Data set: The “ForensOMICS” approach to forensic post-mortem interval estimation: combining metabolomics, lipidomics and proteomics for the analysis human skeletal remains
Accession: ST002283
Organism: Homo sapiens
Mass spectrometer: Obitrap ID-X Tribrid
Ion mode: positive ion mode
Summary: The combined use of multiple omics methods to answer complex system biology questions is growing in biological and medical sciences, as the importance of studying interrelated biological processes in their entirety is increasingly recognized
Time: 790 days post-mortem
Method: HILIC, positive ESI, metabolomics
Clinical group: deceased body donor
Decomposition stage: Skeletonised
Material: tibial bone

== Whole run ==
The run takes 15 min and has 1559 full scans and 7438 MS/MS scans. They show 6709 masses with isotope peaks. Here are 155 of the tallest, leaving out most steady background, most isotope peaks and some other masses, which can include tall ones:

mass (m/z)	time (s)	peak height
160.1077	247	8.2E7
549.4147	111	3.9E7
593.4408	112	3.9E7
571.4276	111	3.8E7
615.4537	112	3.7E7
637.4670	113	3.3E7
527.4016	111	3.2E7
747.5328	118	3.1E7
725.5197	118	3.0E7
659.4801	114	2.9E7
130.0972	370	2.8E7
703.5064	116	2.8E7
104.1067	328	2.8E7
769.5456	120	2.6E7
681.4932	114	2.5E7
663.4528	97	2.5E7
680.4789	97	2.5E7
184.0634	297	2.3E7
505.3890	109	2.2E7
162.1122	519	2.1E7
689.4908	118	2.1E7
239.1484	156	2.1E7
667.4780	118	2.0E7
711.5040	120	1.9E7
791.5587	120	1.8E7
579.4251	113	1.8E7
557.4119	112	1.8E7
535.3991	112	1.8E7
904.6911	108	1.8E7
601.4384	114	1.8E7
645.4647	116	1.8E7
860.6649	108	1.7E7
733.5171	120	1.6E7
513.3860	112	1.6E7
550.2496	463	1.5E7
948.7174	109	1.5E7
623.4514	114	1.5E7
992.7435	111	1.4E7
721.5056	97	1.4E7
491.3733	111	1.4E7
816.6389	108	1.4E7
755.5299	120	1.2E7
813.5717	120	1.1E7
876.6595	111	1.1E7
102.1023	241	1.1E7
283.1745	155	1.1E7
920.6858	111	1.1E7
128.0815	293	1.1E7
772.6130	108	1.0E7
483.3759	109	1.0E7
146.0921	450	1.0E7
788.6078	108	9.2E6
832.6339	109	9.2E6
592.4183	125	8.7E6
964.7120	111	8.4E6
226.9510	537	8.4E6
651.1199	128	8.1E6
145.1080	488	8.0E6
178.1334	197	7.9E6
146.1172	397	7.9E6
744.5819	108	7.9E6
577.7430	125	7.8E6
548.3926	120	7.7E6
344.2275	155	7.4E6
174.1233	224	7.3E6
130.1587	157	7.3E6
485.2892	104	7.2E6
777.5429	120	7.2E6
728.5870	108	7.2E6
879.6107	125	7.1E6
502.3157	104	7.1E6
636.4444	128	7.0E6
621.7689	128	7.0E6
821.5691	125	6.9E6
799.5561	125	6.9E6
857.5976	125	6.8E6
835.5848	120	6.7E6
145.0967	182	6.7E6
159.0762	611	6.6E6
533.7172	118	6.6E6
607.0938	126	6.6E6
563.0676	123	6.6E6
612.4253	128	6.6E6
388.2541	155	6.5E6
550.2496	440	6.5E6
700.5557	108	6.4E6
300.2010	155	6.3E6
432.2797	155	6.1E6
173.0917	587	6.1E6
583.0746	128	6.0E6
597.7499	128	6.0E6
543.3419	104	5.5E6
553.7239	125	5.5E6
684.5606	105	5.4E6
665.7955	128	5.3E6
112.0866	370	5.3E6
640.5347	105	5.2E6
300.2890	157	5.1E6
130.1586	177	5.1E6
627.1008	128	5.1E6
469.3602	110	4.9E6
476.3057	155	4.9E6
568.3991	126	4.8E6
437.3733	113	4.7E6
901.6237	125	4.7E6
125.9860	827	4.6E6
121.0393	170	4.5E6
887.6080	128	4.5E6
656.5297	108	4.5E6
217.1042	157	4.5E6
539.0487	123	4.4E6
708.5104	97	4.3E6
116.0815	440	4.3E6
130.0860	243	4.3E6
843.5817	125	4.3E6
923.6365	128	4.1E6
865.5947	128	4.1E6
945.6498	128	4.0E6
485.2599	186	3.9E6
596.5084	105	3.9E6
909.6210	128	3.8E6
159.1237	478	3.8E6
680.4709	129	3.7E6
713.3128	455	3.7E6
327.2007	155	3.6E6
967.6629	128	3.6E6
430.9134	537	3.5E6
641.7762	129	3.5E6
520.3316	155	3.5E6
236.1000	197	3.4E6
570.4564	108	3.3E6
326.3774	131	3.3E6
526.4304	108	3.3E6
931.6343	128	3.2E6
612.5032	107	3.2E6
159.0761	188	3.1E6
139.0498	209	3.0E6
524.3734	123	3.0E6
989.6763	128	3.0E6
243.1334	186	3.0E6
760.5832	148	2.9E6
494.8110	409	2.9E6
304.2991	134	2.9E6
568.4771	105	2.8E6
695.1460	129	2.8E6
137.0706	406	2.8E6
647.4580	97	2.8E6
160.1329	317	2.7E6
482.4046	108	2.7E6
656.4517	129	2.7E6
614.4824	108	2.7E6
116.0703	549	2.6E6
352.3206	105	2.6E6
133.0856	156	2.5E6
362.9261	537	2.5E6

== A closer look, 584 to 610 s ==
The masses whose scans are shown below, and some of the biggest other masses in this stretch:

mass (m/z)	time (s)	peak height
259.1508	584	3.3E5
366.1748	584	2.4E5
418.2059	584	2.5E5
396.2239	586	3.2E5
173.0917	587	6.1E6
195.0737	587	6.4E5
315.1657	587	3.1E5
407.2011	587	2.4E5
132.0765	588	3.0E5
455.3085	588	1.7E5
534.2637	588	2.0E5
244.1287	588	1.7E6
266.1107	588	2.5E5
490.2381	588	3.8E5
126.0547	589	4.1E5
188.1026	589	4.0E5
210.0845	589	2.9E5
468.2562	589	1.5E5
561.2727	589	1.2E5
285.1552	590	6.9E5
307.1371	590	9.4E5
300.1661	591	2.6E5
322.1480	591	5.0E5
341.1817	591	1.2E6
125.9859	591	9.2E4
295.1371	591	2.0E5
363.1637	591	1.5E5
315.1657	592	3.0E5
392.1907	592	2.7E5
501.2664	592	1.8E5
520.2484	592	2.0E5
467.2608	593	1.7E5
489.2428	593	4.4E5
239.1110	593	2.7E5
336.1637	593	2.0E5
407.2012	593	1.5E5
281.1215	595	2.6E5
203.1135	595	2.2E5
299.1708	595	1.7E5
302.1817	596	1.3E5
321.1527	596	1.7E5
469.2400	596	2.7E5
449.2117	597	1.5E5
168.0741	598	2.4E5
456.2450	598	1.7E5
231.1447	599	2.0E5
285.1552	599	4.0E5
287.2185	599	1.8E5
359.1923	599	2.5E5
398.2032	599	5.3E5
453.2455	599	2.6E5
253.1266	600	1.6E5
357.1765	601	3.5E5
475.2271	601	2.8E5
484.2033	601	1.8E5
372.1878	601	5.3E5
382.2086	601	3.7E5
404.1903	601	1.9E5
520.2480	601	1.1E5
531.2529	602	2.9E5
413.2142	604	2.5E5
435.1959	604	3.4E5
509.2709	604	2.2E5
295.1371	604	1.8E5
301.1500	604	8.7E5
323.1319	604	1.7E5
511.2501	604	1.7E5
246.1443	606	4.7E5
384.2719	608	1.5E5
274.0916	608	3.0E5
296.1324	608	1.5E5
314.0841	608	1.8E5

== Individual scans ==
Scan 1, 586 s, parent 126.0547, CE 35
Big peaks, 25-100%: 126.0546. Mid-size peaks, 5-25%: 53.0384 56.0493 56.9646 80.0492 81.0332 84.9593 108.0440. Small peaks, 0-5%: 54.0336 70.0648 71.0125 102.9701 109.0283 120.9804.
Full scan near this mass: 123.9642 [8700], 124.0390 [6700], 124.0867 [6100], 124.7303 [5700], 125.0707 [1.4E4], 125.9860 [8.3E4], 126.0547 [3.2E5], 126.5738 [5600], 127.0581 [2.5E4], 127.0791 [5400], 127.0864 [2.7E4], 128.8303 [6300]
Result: The ion is C6H8NO2+. Possibly formed in the source. Estimated probability 0.98.
Assigned peaks: 126.0546 = C6H8NO2+ precursor; 109.0283 = C6H5O2+; 108.0440 = C6H6NO+; 81.0332 = C5H5O+; 80.0492 = C5H6N+; 71.0125 = C3H3O2+; 70.0648 = C4H8N+; 56.0493 = C3H6N+; 54.0336 = C3H4N+; 53.0384 = C4H5+

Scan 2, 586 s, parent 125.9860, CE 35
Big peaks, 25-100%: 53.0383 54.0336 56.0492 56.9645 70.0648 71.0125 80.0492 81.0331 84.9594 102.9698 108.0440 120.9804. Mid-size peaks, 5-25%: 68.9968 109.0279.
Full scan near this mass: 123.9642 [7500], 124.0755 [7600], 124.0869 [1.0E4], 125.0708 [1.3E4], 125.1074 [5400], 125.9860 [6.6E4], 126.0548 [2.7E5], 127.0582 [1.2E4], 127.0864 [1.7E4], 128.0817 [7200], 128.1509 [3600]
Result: Unassigned. The spectrum may be mixed.

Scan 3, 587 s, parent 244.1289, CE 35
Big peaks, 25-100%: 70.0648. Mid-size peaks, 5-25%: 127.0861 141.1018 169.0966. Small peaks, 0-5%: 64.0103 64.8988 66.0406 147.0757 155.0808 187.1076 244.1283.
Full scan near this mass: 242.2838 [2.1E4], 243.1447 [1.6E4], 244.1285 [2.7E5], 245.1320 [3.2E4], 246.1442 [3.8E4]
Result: The ion is C10H18N3O4+. Estimated probability 1.00.
Assigned peaks: 244.1283 = C10H18N3O4+ precursor; 169.0966 = C8H13N2O2+; 141.1018 = C7H13N2O+; 127.0861 = C6H11N2O+; 70.0648 = C4H8N+

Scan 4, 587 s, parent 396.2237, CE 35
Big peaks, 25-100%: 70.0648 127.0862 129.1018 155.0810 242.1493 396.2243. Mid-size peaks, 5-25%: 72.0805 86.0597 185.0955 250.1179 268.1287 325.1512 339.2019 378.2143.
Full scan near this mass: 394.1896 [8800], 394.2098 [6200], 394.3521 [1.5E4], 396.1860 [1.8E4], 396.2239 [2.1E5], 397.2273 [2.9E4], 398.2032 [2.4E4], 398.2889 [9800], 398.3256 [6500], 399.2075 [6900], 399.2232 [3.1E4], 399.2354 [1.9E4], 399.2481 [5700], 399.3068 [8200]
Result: C18H30N5O5+; most likely C18H29N5O5 as [M+H]+. No structure assigned. Estimated probability 0.96. Class: Carboxylic acids and derivatives.
Assigned peaks: 396.2243 = C18H30N5O5+ precursor; 339.2019 = C16H27N4O4+; 268.1287 = C12H18N3O4+; 250.1179 = C12H16N3O3+; 242.1493 = C11H20N3O3+; 185.0955 = C13H13O+; 155.0810 = C7H11N2O2+; 129.1018 = C6H13N2O+; 127.0862 = C6H11N2O+; 86.0597 = C4H8NO+; 72.0805 = C4H10N+; 70.0648 = C4H8N+
Possible structures for C18H29N5O5 [M+H]+ (probability): NCC(=O)N1CCCC1C(=O)N1CC(O)CC1C(=O)NCC(=O)N1CCCC1 (in silico) 0.15; none of these 0.85

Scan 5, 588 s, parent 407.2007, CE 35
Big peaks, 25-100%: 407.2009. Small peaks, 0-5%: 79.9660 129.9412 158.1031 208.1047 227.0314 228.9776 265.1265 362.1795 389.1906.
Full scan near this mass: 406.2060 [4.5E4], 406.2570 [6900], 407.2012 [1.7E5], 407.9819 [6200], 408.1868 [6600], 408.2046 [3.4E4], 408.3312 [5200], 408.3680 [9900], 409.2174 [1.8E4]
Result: Ion formula probably C16H28N6NaO5+. Estimated probability 0.51.
Assigned peaks: 407.2009 = C16H28N6NaO5+ precursor; 362.1795 = C15H25N5NaO4+; 265.1265 = C10H18N4NaO3+; 208.1047 = C8H15N3NaO2+; 158.1031 = C5H12N5O+
Possible structures for C16H28N6O5 [M+Na]+ (probability): threonylhistidyllysine, CC(O)C(N)C(=O)NC(Cc1cnc[nH]1)C(=O)NC(CCCCN)C(=O)O 0.20; none of these 0.80

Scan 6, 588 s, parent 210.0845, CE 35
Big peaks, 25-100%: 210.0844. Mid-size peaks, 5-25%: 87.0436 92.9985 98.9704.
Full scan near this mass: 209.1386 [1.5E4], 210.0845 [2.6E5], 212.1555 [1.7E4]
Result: The ion is C7H13N3NaO3+. Another ion of the same compound would help confirm this.

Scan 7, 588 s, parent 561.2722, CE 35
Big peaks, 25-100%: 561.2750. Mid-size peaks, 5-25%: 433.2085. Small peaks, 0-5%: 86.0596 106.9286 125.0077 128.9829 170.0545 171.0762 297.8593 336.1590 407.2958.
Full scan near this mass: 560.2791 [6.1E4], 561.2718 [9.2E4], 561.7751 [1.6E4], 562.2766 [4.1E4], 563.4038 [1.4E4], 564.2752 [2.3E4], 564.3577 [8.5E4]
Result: No annotation.

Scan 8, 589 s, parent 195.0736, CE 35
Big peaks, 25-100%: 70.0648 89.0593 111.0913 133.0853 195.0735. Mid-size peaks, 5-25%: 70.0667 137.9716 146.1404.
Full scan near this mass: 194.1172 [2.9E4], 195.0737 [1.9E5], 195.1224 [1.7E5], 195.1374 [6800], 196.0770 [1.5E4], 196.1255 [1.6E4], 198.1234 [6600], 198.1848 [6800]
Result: The ion is C7H12N2NaO3+. Another ion of the same compound would help confirm this. Estimated probability 0.98.
Assigned peaks: 195.0735 = C7H12N2NaO3+ precursor; 111.0913 = C6H11N2+; 89.0593 = C4H9O2+; 70.0648 = C4H8N+

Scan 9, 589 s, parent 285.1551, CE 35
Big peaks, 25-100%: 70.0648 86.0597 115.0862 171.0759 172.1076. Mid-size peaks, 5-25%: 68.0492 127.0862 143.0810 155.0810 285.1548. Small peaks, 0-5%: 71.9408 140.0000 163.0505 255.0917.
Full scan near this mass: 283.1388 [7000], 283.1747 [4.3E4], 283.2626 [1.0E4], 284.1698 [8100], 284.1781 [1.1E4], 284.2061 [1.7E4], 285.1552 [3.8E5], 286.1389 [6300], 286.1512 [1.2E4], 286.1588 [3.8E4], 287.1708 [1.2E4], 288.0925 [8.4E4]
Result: C12H21N4O4+; most likely C12H20N4O4 as [M+H]+. No structure assigned. Estimated probability 1.00. Class: Carboxylic acids and derivatives.
Assigned peaks: 285.1548 = C12H21N4O4+ precursor; 172.1076 = C7H14N3O2+; 171.0759 = C7H11N2O3+; 155.0810 = C7H11N2O2+; 143.0810 = C6H11N2O2+; 127.0862 = C6H11N2O+; 115.0862 = C5H11N2O+; 86.0597 = C4H8NO+; 70.0648 = C4H8N+; 68.0492 = C4H6N+
Possible structures for C12H20N4O4 [M+H]+ (probability): NC(=O)C1CCCN1C(=O)CNC(=O)C1CC(O)CN1 (in silico) 0.21; none of these 0.79

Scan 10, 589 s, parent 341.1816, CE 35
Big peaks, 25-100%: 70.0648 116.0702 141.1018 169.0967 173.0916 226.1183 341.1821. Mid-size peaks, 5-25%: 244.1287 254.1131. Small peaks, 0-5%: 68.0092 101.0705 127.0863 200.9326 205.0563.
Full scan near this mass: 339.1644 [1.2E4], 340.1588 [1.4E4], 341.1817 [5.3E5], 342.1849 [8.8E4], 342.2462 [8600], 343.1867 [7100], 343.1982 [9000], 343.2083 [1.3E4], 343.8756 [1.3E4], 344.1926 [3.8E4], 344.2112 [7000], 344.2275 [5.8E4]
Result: C15H25N4O5+; most likely C15H24N4O5 as [M+H]+. No structure assigned. Estimated probability 1.00. Class: Polypeptides.
Assigned peaks: 341.1821 = C15H25N4O5+ precursor; 254.1131 = C11H16N3O4+; 244.1287 = C10H18N3O4+; 226.1183 = C10H16N3O3+; 173.0916 = C7H13N2O3+; 169.0967 = C8H13N2O2+; 141.1018 = C7H13N2O+; 116.0702 = C5H10NO2+; 70.0648 = C4H8N+
Possible structures for C15H24N4O5 [M+H]+ (probability): CC(NC(=O)C1CCCN1)C(=O)NCC(=O)N1CCCC1C(=O)O (in silico) 0.23; none of these 0.77

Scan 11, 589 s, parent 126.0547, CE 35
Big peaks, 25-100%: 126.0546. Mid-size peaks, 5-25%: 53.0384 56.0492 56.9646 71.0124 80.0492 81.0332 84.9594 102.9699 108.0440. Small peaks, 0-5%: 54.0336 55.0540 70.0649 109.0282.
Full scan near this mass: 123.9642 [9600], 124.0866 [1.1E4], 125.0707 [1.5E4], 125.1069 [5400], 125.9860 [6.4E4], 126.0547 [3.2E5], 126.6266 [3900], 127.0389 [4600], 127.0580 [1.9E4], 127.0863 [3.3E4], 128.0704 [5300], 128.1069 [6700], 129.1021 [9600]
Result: C6H8NO2+; most likely C6H7NO2 as [M+H]+. No structure assigned. Estimated probability 0.80.
Assigned peaks: 126.0546 = C6H8NO2+ precursor; 109.0282 = C6H5O2+; 108.0440 = C6H6NO+; 81.0332 = C5H5O+; 80.0492 = C5H6N+; 71.0124 = C3H3O2+; 70.0649 = C4H8N+; 56.0492 = C3H6N+; 55.0540 = C4H7+; 54.0336 = C3H4N+; 53.0384 = C4H5+
Possible structures for C6H7NO2 [M+H]+ (probability): 7-methyl-4H-1,4-oxazepin-5-one, CC1=CC(=O)NC=CO1 0.09; 2-methyl-4H-1,4-oxazepin-5-one, CC1=CNC(=O)C=CO1 0.06; Cc1occc(=O)c1N (in silico) 0.04; 2-methyl-1,4-oxazepin-6-ol, CC1=CN=CC(O)=CO1 0.03; Cc1c(N)occc1=O (in silico) 0.03; none of these 0.75

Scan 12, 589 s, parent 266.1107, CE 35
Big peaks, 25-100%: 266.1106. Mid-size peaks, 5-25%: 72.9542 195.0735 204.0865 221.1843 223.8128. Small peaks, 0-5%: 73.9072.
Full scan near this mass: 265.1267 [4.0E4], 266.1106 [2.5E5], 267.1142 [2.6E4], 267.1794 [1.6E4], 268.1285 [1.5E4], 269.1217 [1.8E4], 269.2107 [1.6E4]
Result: Ion formula probably C10H17N3NaO4+. Another ion of the same compound would help confirm this.

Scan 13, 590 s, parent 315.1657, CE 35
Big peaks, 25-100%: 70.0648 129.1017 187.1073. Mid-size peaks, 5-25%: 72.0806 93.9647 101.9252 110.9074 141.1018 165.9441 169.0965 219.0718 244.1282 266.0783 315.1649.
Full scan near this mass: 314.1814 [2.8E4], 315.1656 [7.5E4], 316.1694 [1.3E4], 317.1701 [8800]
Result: C13H23N4O5+; most likely C13H22N4O5 as [M+H]+. No structure assigned. Estimated probability 0.92.
Assigned peaks: 315.1649 = C13H23N4O5+ precursor; 244.1282 = C10H18N3O4+; 219.0718 = C6H11N4O5+; 187.1073 = C8H15N2O3+; 169.0965 = C8H13N2O2+; 141.1018 = C7H13N2O+; 129.1017 = C6H13N2O+; 72.0806 = C4H10N+; 70.0648 = C4H8N+

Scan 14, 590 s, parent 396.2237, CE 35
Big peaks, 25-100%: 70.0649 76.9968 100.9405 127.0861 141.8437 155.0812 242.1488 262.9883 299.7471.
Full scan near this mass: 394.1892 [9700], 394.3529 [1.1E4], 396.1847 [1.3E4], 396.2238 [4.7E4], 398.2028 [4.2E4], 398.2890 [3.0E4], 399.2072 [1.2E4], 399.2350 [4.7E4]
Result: C18H30N5O5+; most likely C18H29N5O5 as [M+H]+. No structure assigned. Estimated probability 0.74.
Assigned peaks: 242.1488 = C11H20N3O3+; 155.0812 = C7H11N2O2+; 127.0861 = C6H11N2O+; 70.0649 = C4H8N+

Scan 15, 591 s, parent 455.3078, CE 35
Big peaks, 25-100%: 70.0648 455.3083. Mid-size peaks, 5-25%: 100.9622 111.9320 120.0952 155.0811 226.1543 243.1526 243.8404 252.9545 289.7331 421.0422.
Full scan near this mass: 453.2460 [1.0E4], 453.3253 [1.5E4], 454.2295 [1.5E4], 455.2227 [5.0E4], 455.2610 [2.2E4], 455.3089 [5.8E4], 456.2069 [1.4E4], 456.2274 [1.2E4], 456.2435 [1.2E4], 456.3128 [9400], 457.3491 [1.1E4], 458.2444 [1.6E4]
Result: Unknown. The spectrum may be mixed.

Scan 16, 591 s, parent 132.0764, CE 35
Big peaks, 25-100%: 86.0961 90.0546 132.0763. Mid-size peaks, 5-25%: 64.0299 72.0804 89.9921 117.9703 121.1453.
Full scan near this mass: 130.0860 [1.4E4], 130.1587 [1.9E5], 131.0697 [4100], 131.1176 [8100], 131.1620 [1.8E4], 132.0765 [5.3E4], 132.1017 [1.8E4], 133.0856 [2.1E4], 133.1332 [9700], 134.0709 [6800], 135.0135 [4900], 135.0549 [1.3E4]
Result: The ion is C4H10N3O2+. A better scan would help confirm this. Some main peaks are unassigned, so the spectrum may be mixed.

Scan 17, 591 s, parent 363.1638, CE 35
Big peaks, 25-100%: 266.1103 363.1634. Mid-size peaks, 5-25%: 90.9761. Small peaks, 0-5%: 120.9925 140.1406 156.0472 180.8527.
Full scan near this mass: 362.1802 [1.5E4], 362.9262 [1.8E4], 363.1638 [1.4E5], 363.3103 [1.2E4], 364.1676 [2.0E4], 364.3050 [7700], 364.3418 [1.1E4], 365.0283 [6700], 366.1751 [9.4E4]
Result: C15H24N4NaO5+; most likely C15H24N4O5 as [M+Na]+. No structure assigned. Estimated probability 0.93. Class: Polypeptides. Another ion of the same compound would help confirm this.
Assigned peaks: 363.1634 = C15H24N4NaO5+ precursor; 266.1103 = C10H17N3NaO4+

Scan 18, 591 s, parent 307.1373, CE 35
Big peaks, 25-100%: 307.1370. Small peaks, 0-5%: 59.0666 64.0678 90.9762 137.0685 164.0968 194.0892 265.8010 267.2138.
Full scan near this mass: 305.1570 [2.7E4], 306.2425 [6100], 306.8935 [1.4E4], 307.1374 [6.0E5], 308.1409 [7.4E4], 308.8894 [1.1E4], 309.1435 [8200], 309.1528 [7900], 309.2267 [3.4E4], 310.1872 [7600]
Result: Comes out with scan 9, and the two masses fit one molecule, C12H20N4O4, as [M+H]+ there and [M+Na]+ here. The ion is then C12H20N4NaO4+.

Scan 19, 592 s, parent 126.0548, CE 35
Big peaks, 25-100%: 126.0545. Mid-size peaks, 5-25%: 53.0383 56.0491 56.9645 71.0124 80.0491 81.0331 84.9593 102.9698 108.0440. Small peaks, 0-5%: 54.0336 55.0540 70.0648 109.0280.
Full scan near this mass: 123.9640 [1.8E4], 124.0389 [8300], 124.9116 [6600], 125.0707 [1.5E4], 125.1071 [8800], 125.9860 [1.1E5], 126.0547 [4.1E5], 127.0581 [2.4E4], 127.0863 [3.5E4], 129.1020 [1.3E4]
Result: C6H8NO2+; most likely C6H7NO2 as [M+H]+. No structure assigned. Estimated probability 0.80.
Assigned peaks: 126.0545 = C6H8NO2+ precursor; 109.0280 = C6H5O2+; 108.0440 = C6H6NO+; 81.0331 = C5H5O+; 80.0491 = C5H6N+; 71.0124 = C3H3O2+; 70.0648 = C4H8N+; 56.0491 = C3H6N+; 55.0540 = C4H7+; 54.0336 = C3H4N+; 53.0383 = C4H5+
Possible structures for C6H7NO2 [M+H]+ (probability): 7-methyl-4H-1,4-oxazepin-5-one, CC1=CC(=O)NC=CO1 0.09; 2-methyl-4H-1,4-oxazepin-5-one, CC1=CNC(=O)C=CO1 0.06; Cc1occc(=O)c1N (in silico) 0.04; 2-methyl-1,4-oxazepin-6-ol, CC1=CN=CC(O)=CO1 0.03; Cc1c(N)occc1=O (in silico) 0.03; none of these 0.75

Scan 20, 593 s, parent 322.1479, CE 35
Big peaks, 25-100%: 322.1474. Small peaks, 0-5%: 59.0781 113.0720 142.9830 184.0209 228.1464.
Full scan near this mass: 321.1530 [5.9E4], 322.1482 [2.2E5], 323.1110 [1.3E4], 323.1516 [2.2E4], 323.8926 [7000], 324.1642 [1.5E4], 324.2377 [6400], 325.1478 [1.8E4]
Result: Ion formula probably C12H21N5NaO4+. A better scan would help confirm this.

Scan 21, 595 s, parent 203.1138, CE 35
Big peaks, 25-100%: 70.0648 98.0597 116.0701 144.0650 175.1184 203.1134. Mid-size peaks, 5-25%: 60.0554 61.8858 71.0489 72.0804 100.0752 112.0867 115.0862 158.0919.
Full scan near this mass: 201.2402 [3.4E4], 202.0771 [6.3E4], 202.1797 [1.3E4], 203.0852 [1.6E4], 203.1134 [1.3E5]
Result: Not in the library, but it fragments like Arg-C5:0 (CCCCC(=O)NC(CCCNC(=N)N)C(=O)O) offset by -56.0626 = -C4H8. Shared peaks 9, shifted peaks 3. Likely C7H14N4O3, observed as [M+H]+. The scaffold is a hypothesis.
Assigned peaks: 203.1134 = C7H15N4O3+ precursor; 175.1184 = C6H15N4O2+; 158.0919 = C6H12N3O2+; 144.0650 = C6H10NO3+; 116.0701 = C5H10NO2+; 115.0862 = C5H11N2O+; 112.0867 = C5H10N3+; 100.0752 = C5H10NO+; 98.0597 = C5H8NO+; 72.0804 = C4H10N+; 71.0489 = C4H7O+; 70.0648 = C4H8N+

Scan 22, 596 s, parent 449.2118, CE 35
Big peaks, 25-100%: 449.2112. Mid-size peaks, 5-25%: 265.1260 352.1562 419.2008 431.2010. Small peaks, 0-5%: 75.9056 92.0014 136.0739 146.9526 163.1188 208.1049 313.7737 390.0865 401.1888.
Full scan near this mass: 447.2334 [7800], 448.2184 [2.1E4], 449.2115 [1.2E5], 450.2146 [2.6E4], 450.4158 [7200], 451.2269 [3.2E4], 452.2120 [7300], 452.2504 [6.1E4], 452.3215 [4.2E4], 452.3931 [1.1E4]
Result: Precursor loses H2O to 431.2010, CH2O to 419.2008.

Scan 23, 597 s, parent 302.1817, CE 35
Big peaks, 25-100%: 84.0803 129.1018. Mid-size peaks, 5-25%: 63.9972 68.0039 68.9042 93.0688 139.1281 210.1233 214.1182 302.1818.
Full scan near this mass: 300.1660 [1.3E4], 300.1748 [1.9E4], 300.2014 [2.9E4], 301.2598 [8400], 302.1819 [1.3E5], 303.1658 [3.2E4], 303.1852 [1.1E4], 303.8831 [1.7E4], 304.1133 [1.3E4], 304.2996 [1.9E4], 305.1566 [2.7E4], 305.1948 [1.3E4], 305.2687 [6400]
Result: The ion is C12H24N5O4+. Another ion of the same compound would help confirm this. Estimated probability 0.96.
Assigned peaks: 302.1818 = C12H24N5O4+ precursor; 214.1182 = C9H16N3O3+; 210.1233 = C10H16N3O2+; 129.1018 = C6H13N2O+; 93.0688 = C7H9+; 84.0803 = C5H10N+

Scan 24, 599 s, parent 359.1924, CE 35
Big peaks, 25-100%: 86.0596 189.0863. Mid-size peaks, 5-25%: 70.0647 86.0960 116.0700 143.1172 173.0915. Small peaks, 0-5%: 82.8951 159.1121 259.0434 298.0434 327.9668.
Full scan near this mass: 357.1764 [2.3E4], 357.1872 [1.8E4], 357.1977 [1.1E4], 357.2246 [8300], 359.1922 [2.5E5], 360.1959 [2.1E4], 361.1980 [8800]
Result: C15H27N4O6+; most likely C15H26N4O6 as [M+H]+. No structure assigned. Estimated probability 0.98. Class: Carboxylic acids and derivatives.
Assigned peaks: 189.0863 = C7H13N2O4+; 173.0915 = C7H13N2O3+; 159.1121 = C7H15N2O2+; 143.1172 = C7H15N2O+; 116.0700 = C5H10NO2+; 86.0960 = C5H12N+; 86.0596 = C4H8NO+; 70.0647 = C4H8N+
Possible structures for C15H26N4O6 [M+H]+ (probability): CC(C)CC(NC(=O)CN)C(=O)N1CC(O)CC1C(=O)NCC(=O)O (in silico) 0.10; CCC(C)C(NC(=O)CN)C(=O)N1CC(O)CC1C(=O)NCC(=O)O (in silico) 0.04; none of these 0.86

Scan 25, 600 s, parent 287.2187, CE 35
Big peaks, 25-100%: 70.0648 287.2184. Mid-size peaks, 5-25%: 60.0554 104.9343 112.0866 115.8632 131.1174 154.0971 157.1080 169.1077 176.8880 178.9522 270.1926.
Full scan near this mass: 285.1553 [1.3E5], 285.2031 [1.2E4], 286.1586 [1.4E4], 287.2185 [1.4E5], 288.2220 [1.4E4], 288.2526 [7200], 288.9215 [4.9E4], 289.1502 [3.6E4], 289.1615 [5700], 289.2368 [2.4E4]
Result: C12H27N6O2+; most likely C12H26N6O2 as [M+H]+. No structure assigned. Estimated probability 0.98. Class: Carboxylic acids and derivatives.
Assigned peaks: 287.2184 = C12H27N6O2+ precursor; 169.1077 = C7H13N4O+; 157.1080 = C6H13N4O+; 154.0971 = C7H12N3O+; 131.1174 = C6H15N2O+; 112.0866 = C5H10N3+; 70.0648 = C4H8N+
Possible structures for C12H26N6O2 [M+H]+ (probability): CC(C)CNC(=O)CNC(=O)C(N)CCCN=C(N)N (in silico) 0.19; none of these 0.81

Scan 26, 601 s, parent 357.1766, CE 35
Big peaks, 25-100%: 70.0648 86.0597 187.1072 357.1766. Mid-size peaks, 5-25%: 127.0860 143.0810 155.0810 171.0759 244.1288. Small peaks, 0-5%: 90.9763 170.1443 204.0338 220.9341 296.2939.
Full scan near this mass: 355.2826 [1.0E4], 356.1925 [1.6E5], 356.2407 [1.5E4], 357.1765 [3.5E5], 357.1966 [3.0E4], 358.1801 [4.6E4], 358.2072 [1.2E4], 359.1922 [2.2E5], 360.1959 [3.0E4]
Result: C15H25N4O6+; most likely C15H24N4O6 as [M+H]+. No structure assigned. Estimated probability 0.95.
Assigned peaks: 357.1766 = C15H25N4O6+ precursor; 244.1288 = C10H18N3O4+; 187.1072 = C8H15N2O3+; 171.0759 = C7H11N2O3+; 155.0810 = C7H11N2O2+; 143.0810 = C6H11N2O2+; 127.0860 = C6H11N2O+; 86.0597 = C4H8NO+; 70.0648 = C4H8N+
Possible structures for C15H24N4O6 [M+H]+ (probability): CC(NC(=O)C1CCCN1C(=O)CNC(=O)C1CC(O)CN1)C(=O)O (in silico) 0.18; none of these 0.82

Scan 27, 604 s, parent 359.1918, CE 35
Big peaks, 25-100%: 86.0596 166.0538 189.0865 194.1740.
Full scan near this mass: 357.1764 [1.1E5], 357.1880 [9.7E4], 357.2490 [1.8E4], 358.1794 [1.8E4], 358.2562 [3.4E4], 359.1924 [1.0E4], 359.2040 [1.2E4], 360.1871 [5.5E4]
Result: C15H27N4O6+; most likely C15H26N4O6 as [M+H]+. No structure assigned. A better scan would help confirm this. Estimated probability 0.93. The spectrum may be mixed.
Assigned peaks: 189.0865 = C7H13N2O4+; 86.0596 = C4H8NO+
Possible structures for C15H26N4O6 [M+H]+ (probability): CC(C)CC(NC(=O)CN)C(=O)N1CC(O)CC1C(=O)NCC(=O)O (in silico) 0.09; CCC(C)C(NC(=O)CN)C(=O)N1CC(O)CC1C(=O)NCC(=O)O (in silico) 0.04; none of these 0.87

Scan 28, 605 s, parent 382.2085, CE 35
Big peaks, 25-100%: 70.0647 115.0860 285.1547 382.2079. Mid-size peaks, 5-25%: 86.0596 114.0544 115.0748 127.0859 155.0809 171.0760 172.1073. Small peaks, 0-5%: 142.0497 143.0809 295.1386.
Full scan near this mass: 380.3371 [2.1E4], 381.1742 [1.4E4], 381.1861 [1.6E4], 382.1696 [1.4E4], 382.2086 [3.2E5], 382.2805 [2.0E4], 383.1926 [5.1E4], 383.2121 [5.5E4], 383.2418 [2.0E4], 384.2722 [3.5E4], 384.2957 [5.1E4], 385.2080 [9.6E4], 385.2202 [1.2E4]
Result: C17H28N5O5+; most likely C17H27N5O5 as [M+H]+. No structure assigned. Estimated probability 0.74.
Assigned peaks: 382.2079 = C17H28N5O5+ precursor; 295.1386 = C13H19N4O4+; 285.1547 = C12H21N4O4+; 172.1073 = C7H14N3O2+; 171.0760 = C7H11N2O3+; 155.0809 = C7H11N2O2+; 143.0809 = C6H11N2O2+; 142.0497 = C6H8NO3+; 127.0859 = C6H11N2O+; 115.0860 = C5H11N2O+; 115.0748 = C6H11O2+; 114.0544 = C5H8NO2+; 86.0596 = C4H8NO+; 70.0647 = C4H8N+
Possible structures for C17H27N5O5 [M+H]+ (probability): NC(=O)C1CCCN1C(=O)CNC(=O)C1CC(O)CN1C(=O)C1CCCN1 (in silico) 0.16; none of these 0.84

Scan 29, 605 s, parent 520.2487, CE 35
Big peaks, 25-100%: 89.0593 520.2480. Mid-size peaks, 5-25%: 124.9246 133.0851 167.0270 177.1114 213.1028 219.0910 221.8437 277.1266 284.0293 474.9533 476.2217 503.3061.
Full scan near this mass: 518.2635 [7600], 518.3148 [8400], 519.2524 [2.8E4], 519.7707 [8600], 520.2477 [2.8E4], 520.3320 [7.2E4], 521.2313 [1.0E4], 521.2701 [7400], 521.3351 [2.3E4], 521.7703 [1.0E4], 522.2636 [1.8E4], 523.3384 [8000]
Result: Unknown. The spectrum may be mixed.

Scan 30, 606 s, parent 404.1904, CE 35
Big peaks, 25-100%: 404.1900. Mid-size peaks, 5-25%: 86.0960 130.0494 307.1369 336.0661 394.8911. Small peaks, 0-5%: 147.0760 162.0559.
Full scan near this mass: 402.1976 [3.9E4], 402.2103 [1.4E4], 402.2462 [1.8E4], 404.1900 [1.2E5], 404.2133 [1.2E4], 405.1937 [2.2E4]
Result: Elutes with scan 28, and together they fit one molecule, C17H27N5O5, as [M+H]+ there and [M+Na]+ here. That would make the ion C17H27N5NaO5+.
Assigned peaks: 404.1900 = C17H27N5NaO5+ precursor; 307.1369 = C12H20N4NaO4+; 147.0760 = C5H11N2O3+; 130.0494 = C5H8NO3+; 86.0960 = C5H12N+

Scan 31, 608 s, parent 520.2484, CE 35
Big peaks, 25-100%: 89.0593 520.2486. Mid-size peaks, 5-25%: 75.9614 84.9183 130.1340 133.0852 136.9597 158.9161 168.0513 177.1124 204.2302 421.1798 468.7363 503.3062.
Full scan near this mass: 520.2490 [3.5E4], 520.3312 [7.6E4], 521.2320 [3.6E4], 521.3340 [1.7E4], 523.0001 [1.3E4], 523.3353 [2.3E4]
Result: Unknown. The spectrum may be mixed.

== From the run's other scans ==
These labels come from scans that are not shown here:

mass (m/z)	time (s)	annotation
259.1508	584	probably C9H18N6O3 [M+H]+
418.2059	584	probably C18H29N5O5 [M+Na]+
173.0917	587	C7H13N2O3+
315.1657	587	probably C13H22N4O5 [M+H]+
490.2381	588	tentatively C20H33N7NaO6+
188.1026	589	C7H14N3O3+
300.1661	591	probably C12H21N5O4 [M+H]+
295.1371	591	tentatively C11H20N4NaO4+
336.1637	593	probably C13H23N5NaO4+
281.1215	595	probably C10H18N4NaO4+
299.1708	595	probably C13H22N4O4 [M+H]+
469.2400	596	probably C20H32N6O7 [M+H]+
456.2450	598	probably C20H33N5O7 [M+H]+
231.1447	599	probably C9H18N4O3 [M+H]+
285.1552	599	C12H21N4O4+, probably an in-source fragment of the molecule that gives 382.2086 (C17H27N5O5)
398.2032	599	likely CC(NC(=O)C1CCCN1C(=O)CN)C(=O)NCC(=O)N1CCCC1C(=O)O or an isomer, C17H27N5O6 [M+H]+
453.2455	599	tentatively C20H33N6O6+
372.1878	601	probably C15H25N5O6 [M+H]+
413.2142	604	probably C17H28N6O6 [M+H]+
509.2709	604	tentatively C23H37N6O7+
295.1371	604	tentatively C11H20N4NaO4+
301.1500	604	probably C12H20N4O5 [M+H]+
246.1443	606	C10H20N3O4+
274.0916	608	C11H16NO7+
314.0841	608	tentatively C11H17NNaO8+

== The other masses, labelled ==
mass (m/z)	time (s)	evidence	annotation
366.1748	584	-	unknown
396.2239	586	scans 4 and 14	probably C18H29N5O5 [M+H]+
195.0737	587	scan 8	probably C7H12N2NaO3+
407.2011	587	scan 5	tentatively C16H28N6NaO5+
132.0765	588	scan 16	probably C4H10N3O2+ (the spectrum may be mixed)
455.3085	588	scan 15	unknown
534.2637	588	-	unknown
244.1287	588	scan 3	C10H18N3O4+
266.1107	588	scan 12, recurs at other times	tentatively C10H17N3NaO4+ (perhaps background, or a peak's tail)
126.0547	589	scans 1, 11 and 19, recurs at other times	probably C6H7NO2 [M+H]+ (perhaps background, or a peak's tail)
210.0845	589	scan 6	probably C7H13N3NaO3+
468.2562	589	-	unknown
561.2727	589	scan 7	unknown
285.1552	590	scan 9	probably C12H20N4O4 [M+H]+
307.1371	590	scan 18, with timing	probably [M+Na]+ of the molecule that gives 285.1552 (C12H20N4O4)
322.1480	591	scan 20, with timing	probably [M+Na]+ of the molecule that gives 300.1661 (C12H21N5O4)
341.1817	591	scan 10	probably C15H24N4O5 [M+H]+
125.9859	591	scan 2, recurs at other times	unknown (perhaps background, or a peak's tail)
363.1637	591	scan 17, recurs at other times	probably C15H24N4O5 [M+Na]+ (perhaps background, or a peak's tail)
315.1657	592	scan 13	probably C13H22N4O5 [M+H]+
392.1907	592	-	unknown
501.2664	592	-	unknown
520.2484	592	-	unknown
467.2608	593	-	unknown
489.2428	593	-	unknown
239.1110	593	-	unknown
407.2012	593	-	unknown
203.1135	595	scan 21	probably C7H14N4O3 [M+H]+
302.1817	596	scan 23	probably C12H24N5O4+
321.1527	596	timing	probably [M+Na]+ of the molecule that gives 299.1708 (C13H22N4O4)
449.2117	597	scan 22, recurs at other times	unknown (perhaps background, or a peak's tail)
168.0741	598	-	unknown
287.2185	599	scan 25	probably C12H26N6O2 [M+H]+
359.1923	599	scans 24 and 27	probably C15H26N4O6 [M+H]+
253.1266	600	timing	probably [M+Na]+ of the molecule that gives 231.1447 (C9H18N4O3)
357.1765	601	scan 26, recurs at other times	probably C15H24N4O6 [M+H]+ (perhaps background, or a peak's tail)
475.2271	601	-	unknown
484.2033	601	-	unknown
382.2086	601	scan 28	probably C17H27N5O5 [M+H]+
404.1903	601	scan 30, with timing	probably [M+Na]+ of the molecule that gives 382.2086 (C17H27N5O5)
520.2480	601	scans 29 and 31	unknown
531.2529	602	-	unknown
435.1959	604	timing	probably [M+Na]+ of the molecule that gives 413.2142 (C17H28N6O6)
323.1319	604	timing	probably [M+Na]+ of the molecule that gives 301.1500 (C12H20N4O5)
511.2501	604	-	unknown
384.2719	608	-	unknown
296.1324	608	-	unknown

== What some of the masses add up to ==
- At 590 s, 2 masses probably come from one molecule, C12H20N4O4: 285.1552 [M+H]+ and 307.1371 [M+Na]+.
- At 591 s, 2 masses probably come from one molecule, C12H21N5O4: 300.1661 [M+H]+ and 322.1480 [M+Na]+.
- At 595 s, 2 masses probably come from one molecule, C13H22N4O4: 299.1708 [M+H]+ and 321.1527 [M+Na]+.
- At 599 s, 2 masses probably come from one molecule, C9H18N4O3: 231.1447 [M+H]+ and 253.1266 [M+Na]+.
- At 601 s, 3 masses probably come from one molecule, C17H27N5O5: 382.2086 [M+H]+, 404.1903 [M+Na]+ and 285.1552 fragment.
- At 604 s, 2 masses probably come from one molecule, C17H28N6O6: 413.2142 [M+H]+ and 435.1959 [M+Na]+.
- At 604 s, 2 masses probably come from one molecule, C12H20N4O5: 301.1500 [M+H]+ and 323.1319 [M+Na]+.